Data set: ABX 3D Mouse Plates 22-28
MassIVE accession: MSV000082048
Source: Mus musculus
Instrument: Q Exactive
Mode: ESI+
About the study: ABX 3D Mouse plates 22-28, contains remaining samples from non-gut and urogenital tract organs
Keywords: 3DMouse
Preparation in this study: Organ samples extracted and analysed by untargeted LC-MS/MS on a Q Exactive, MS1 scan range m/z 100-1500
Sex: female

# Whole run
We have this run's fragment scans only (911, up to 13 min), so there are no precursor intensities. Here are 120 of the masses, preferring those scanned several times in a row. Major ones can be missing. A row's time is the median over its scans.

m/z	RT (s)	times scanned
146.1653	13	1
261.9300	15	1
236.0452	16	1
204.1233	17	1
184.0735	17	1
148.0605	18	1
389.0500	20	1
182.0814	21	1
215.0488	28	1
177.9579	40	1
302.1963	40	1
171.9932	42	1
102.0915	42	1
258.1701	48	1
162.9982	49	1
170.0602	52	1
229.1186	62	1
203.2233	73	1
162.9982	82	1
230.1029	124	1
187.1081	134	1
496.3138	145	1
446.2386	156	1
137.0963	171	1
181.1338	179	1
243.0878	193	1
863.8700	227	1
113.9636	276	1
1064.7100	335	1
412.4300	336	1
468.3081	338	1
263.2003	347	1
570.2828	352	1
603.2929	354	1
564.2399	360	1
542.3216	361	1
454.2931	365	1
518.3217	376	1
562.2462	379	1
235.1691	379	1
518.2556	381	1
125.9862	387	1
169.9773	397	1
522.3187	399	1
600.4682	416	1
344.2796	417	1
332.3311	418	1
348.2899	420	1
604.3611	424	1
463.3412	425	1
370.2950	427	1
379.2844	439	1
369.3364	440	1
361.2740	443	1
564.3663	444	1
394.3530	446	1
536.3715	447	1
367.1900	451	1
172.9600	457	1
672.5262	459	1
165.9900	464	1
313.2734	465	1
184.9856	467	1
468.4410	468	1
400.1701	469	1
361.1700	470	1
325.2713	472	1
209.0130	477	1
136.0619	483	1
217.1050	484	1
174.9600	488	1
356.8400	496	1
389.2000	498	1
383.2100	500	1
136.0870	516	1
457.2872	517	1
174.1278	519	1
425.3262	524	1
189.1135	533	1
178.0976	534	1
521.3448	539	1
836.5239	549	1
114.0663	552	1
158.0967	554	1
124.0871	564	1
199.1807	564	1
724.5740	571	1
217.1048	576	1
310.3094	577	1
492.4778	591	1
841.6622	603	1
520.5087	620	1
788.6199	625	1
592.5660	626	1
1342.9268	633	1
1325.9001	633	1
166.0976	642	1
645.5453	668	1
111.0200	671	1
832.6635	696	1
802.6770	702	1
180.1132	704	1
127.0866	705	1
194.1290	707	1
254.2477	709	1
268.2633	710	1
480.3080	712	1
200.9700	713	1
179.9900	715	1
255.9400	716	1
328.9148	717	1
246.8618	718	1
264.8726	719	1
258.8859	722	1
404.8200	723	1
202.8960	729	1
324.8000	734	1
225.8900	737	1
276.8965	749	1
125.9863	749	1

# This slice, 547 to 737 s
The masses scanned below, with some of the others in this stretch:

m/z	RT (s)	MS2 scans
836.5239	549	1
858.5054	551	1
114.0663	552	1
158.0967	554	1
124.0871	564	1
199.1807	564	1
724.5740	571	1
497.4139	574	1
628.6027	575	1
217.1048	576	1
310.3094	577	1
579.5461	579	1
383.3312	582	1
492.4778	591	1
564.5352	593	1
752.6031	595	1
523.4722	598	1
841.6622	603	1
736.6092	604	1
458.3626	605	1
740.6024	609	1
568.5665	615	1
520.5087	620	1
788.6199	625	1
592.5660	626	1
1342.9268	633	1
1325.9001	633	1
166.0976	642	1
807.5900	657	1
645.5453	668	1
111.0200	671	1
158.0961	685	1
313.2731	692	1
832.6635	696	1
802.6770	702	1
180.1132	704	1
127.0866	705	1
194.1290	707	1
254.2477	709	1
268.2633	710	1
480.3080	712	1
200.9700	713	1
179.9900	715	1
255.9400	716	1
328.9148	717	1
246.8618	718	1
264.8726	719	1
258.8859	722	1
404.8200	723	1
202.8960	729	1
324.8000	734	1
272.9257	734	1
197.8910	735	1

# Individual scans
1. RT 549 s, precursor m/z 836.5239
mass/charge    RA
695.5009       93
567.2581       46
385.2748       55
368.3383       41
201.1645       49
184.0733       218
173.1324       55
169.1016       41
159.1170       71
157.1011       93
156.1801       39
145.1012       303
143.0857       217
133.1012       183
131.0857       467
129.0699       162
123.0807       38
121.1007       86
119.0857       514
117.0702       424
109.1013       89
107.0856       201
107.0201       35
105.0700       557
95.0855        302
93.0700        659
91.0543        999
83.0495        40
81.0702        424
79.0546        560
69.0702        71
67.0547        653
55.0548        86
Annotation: The ion is C49H75NO8P+. Class: Glycerophospholipids.
Peak assignments: 385.2748: C25H37O3+; 201.1645: C15H21+; 184.0733: C5H15NO4P+; 173.1324: C13H17+; 169.1016: C13H13+; 159.1170: C12H15+; 157.1011: C12H13+; 145.1012: C11H13+; 143.0857: C11H11+; 133.1012: C10H13+; 131.0857: C10H11+; 129.0699: C10H9+; 121.1007: C9H13+; 119.0857: C9H11+; 117.0702: C9H9+; 109.1013: C8H13+; 107.0856: C8H11+; 105.0700: C8H9+; 95.0855: C7H11+; 93.0700: C7H9+; 91.0543: C7H7+; 81.0702: C6H9+; 79.0546: C6H7+; 69.0702: C5H9+; 67.0547: C5H7+; 55.0548: C4H7+

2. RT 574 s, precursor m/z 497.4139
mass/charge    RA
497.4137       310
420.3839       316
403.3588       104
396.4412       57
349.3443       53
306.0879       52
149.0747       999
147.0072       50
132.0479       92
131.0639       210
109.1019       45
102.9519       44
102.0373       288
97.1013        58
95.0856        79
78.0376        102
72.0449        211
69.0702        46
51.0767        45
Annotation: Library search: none. Candidate ion formulas, none certain: C29H57N2O2S+, score 0.15. Small ions: 97.1013 C7H13+, 95.0856 C7H11+, 72.0449 C3H6NO+.

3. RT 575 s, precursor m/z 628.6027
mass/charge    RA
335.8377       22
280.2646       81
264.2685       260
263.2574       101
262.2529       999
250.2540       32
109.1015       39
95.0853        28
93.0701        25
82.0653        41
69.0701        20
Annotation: The ion is C42H78NO2+.
Peak assignments: 280.2646: C18H34NO+; 264.2685: C18H34N+; 262.2529: C18H32N+; 82.0653: C5H8N+

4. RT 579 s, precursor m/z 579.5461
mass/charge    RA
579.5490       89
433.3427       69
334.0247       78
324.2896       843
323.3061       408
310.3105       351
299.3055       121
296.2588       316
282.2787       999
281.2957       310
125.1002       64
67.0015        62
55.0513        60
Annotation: Likely formula C36H70N2O3 ([M+H]+, ion C36H71N2O3+).
Peak assignments: 579.5490: C36H71N2O3+ (precursor); 324.2896: C20H38NO2+; 323.3061: C20H39N2O+; 310.3105: C20H40NO+; 299.3055: C18H39N2O+; 296.2588: C18H34NO2+; 282.2787: C18H36NO+; 281.2957: C18H37N2+
Ranked candidates for C36H70N2O3 [M+H]+: CCCCCCCCCCCCCCCC(=O)NCCN(C(C)=O)C(=O)CCCCCCCCCCCCCCC (in silico): 22%; not listed: 78%

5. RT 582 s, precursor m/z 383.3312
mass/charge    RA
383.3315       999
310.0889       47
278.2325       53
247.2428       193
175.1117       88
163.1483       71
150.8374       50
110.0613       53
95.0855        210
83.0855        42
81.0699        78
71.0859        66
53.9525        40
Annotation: The ion is C27H43O+.
Peak assignments: 383.3315: C27H43O+ (precursor); 247.2428: C18H31+; 175.1117: C12H15O+; 163.1483: C12H19+; 95.0855: C7H11+; 83.0855: C6H11+; 81.0699: C6H9+; 71.0859: C5H11+
Ranked candidates: 3,5-cholestadien-7-one, CC(C)CCCC(C)C1CCC2C3C(=O)C=C4C=CCCC4(C)C3CCC12C as [M+H]+: 18%; Cholest-4,6-Dien-3-One, CC(C)CCCC(C)C1CCC2C3C=CC4=CC(=O)CCC4(C)C3CCC12C as [M+H]+: 11%; 7-Oxocholesterol, CC(C)CCCC(C)C1CCC2C3C(=O)C=C4CC(O)CCC4(C)C3CCC12C as [M+H-H2O]+: 6%; CC(C)CCCC(C)C1CCC2C3=C(CCC21C)C1(C)CCC(=O)C=C1CC3 as [M+H]+: 3%; not listed: 62%

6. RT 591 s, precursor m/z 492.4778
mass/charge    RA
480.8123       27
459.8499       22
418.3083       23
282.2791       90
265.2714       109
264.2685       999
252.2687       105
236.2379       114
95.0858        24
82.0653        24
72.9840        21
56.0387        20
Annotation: [M+H-H2O]+ of Cer 18:1;O2/14:0, C32H63NO3 (rule-based lipid annotation).
Peak assignments: 282.2791: C18H36NO+; 264.2685: C18H34N+; 252.2687: C17H34N+; 236.2379: C16H30N+

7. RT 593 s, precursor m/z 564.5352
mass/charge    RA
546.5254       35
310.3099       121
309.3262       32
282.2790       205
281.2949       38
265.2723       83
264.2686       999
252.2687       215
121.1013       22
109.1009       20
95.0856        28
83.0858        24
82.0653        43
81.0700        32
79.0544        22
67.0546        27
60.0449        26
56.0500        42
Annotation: The fragments point to ceramide: Cer 18:1;O2/18:1, C36H69NO3, [M+H]+.
Peak assignments: 310.3099: C20H40NO+; 282.2790: C18H36NO+; 264.2686: C18H34N+; 252.2687: C17H34N+; 82.0653: C5H8N+; 56.0500: C3H6N+

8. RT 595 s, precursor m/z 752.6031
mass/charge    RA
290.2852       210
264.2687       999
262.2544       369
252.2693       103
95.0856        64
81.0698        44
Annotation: Fragments are those of a hexosylceramide. Mass fits HexCer 38:3;O2, C44H81NO8, as [M+H]+.
Peak assignments: 290.2852: C20H36N+; 264.2687: C18H34N+; 262.2544: C18H32N+; 252.2693: C17H34N+; 95.0856: C7H11+; 81.0698: C6H9+

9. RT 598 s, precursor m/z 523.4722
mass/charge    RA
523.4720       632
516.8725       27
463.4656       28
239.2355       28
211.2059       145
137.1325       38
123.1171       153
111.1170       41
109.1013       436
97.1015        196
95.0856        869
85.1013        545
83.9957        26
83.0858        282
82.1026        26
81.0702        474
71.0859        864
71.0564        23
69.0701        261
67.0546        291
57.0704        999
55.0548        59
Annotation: Likely formula C33H64O5 ([M+H-H2O]+, ion C33H63O4+). Class: Glycerolipids.
Peak assignments: 523.4720: C33H63O4+ (precursor); 211.2059: C14H27O+; 123.1171: C9H15+; 111.1170: C8H15+; 109.1013: C8H13+; 97.1015: C7H13+; 95.0856: C7H11+; 85.1013: C6H13+; 83.0858: C6H11+; 81.0702: C6H9+; 71.0859: C5H11+; 69.0701: C5H9+; 67.0546: C5H7+; 57.0704: C4H9+; 55.0548: C4H7+

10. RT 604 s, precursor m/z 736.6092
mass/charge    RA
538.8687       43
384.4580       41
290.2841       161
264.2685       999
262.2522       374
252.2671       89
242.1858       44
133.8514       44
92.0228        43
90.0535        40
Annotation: The ion is C44H82NO7+. Class: Sphingolipids.
Peak assignments: 290.2841: C20H36N+; 264.2685: C18H34N+; 262.2522: C18H32N+

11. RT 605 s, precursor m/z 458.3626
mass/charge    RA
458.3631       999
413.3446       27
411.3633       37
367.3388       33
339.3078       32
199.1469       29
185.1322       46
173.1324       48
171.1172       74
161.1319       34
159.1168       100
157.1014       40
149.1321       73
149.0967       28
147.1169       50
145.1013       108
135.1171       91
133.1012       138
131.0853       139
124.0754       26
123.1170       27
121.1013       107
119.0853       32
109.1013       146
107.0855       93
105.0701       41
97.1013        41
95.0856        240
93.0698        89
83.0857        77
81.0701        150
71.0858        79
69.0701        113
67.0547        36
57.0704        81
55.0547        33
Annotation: The ion is C29H48NO3+.
Peak assignments: 458.3631: C29H48NO3+ (precursor); 185.1322: C14H17+; 173.1324: C13H17+; 171.1172: C13H15+; 161.1319: C12H17+; 159.1168: C12H15+; 157.1014: C12H13+; 149.1321: C11H17+; 149.0967: C10H13O+; 147.1169: C11H15+; 145.1013: C11H13+; 135.1171: C10H15+; 133.1012: C10H13+; 131.0853: C10H11+; 124.0754: C7H10NO+; 123.1170: C9H15+; 121.1013: C9H13+; 119.0853: C9H11+; 109.1013: C8H13+; 107.0855: C8H11+; 105.0701: C8H9+; 97.1013: C7H13+; 95.0856: C7H11+; 93.0698: C7H9+; 83.0857: C6H11+; 81.0701: C6H9+; 71.0858: C5H11+; 69.0701: C5H9+; 67.0547: C5H7+; 57.0704: C4H9+; 55.0547: C4H7+

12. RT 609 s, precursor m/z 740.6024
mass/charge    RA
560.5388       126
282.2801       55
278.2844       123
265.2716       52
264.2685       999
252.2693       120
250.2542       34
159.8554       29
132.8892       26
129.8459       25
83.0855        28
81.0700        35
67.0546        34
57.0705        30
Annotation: HexCer 18:1;O2/19:1, C43H81NO8, [M+H]+; hexosylceramide by its class-specific fragments.
Peak assignments: 560.5388: C37H70NO2+; 282.2801: C18H36NO+; 278.2844: C19H36N+; 264.2685: C18H34N+; 252.2693: C17H34N+

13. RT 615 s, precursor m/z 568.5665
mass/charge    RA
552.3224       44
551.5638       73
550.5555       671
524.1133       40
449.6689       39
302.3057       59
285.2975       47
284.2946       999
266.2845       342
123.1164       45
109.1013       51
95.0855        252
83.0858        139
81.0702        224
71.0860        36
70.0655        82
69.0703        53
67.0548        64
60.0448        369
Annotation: [M+H]+ of C36H73NO3. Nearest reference: Cer 36:0;O2; the fit is partial. Belongs to ceramide.
Peak assignments: 550.5555: C36H72NO2+ (loss of H2O); 302.3057: C18H40NO2+; 284.2946: C18H38NO+; 266.2845: C18H36N+; 123.1164: C9H15+; 109.1013: C8H13+; 95.0855: C7H11+

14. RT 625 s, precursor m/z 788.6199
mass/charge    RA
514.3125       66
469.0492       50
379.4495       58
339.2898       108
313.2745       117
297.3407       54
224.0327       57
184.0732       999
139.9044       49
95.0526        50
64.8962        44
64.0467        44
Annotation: [M+H]+ of PC 36:1, C44H86NO8P (rule-based lipid annotation).
Peak assignments: 339.2898: C21H39O3+; 313.2745: C19H37O3+; 224.0327: C6H11NO6P+; 184.0732: C5H15NO4P+

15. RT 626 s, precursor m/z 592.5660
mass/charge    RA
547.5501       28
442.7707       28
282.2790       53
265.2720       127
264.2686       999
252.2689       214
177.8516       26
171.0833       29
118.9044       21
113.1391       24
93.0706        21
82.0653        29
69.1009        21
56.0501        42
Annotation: Cer 18:1;O2/20:1, C38H73NO3, [M+H]+; ceramide by its class-specific fragments.
Peak assignments: 282.2790: C18H36NO+; 264.2686: C18H34N+; 252.2689: C17H34N+; 56.0501: C3H6N+

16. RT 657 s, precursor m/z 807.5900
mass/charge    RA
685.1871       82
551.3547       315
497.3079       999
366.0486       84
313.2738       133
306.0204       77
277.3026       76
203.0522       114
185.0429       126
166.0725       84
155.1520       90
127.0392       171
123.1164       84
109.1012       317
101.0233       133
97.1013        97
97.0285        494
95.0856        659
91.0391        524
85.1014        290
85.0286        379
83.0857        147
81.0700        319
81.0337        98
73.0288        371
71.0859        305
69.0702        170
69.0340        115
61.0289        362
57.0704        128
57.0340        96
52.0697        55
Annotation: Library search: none. Formula: undetermined. Small ions: 166.0725 C6H8N5O+, 127.0392 C6H7O3+, 123.1164 C9H15+, 109.1012 C8H13+, 101.0233 C4H5O3+, 97.1013 C7H13+, 97.0285 C5H5O2+, 95.0856 C7H11+, 91.0391 C3H7O3+, 85.1014 C6H13+, 85.0286 C4H5O2+, 83.0857 C6H11+, 81.0700 C6H9+, 81.0337 C5H5O+, 73.0288 C3H5O2+, 71.0859 C5H11+, 69.0702 C5H9+, 69.0340 C4H5O+, 61.0289 C2H5O2+, 57.0704 C4H9+, 57.0340 C3H5O+.

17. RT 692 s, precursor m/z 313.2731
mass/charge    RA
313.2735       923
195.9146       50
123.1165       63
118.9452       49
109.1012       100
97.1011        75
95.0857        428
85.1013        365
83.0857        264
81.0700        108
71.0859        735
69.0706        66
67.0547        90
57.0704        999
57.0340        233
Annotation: Probably MG 16:0, C19H38O4, as [M+H-H2O]+.
Peak assignments: 313.2735: C19H37O3+ (precursor); 123.1165: C9H15+; 109.1012: C8H13+; 97.1011: C7H13+; 95.0857: C7H11+; 85.1013: C6H13+; 83.0857: C6H11+; 81.0700: C6H9+; 71.0859: C5H11+; 69.0706: C5H9+; 67.0547: C5H7+; 57.0704: C4H9+; 57.0340: C3H5O+

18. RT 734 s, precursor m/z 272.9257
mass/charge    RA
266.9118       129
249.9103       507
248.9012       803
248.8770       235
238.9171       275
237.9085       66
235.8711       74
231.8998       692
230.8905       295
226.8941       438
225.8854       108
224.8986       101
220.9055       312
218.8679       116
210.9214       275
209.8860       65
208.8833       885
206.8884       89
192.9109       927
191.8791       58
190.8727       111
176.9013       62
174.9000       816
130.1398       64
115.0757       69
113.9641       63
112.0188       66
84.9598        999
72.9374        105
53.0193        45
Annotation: Reads as inorganic or metal-containing ion.

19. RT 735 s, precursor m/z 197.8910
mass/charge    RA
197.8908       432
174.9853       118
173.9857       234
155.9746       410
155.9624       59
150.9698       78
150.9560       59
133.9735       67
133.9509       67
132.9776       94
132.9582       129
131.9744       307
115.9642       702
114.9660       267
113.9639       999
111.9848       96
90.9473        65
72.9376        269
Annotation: Reads as inorganic or metal-containing ion.

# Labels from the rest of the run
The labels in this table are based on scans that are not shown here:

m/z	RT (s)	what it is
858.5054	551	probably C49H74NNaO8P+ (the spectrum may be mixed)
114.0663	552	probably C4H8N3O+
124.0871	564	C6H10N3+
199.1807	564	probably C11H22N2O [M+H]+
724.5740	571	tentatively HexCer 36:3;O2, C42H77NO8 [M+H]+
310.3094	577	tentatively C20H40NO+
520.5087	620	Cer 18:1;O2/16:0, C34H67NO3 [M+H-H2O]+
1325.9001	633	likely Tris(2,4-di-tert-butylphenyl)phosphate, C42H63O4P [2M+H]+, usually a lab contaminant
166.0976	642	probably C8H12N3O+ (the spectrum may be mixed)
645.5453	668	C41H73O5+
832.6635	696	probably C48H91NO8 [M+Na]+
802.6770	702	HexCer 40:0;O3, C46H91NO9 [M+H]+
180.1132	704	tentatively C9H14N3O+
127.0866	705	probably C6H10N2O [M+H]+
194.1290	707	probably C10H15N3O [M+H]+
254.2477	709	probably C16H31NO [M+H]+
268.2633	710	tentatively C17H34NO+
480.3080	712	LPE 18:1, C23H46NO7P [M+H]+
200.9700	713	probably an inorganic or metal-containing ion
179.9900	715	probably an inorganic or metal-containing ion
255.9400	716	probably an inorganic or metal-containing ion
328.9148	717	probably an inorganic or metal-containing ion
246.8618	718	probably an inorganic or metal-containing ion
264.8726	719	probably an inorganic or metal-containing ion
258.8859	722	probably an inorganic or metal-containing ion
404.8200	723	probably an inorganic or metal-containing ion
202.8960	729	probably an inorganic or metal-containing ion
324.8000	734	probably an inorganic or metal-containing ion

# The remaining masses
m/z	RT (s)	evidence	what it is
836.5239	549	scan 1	C49H75NO8P+
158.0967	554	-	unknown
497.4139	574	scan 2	unknown
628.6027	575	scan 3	C42H78NO2+
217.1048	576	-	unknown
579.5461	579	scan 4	probably C36H70N2O3 [M+H]+
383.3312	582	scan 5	C27H43O+
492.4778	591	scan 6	Cer 18:1;O2/14:0, C32H63NO3 [M+H-H2O]+
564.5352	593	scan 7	Cer 18:1;O2/18:1, C36H69NO3 [M+H]+
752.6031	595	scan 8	HexCer 38:3;O2, C44H81NO8 [M+H]+
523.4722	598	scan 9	probably C33H64O5 [M+H-H2O]+
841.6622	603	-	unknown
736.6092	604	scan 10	C44H82NO7+
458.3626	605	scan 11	C29H48NO3+
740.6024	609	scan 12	HexCer 18:1;O2/19:1, C43H81NO8 [M+H]+
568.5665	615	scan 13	tentatively Cer 36:0;O2 or an isomer, C36H73NO3 [M+H]+
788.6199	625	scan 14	PC 36:1, C44H86NO8P [M+H]+
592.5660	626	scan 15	Cer 18:1;O2/20:1, C38H73NO3 [M+H]+
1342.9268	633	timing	probably [2M+NH4]+ of the molecule that gives 1325.9001 (likely Tris(2,4-di-tert-butylphenyl)phosphate), usually a lab contaminant
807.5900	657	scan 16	unknown
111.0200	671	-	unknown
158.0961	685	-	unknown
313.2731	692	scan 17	likely MG 16:0, C19H38O4 [M+H-H2O]+
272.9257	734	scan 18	probably an inorganic or metal-containing ion
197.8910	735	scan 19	probably an inorganic or metal-containing ion

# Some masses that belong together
- At 633 s, 2 masses probably come from one molecule, likely Tris(2,4-di-tert-butylphenyl)phosphate (C42H63O4P), usually a lab contaminant: 1325.9001 [2M+H]+ and 1342.9268 [2M+NH4]+.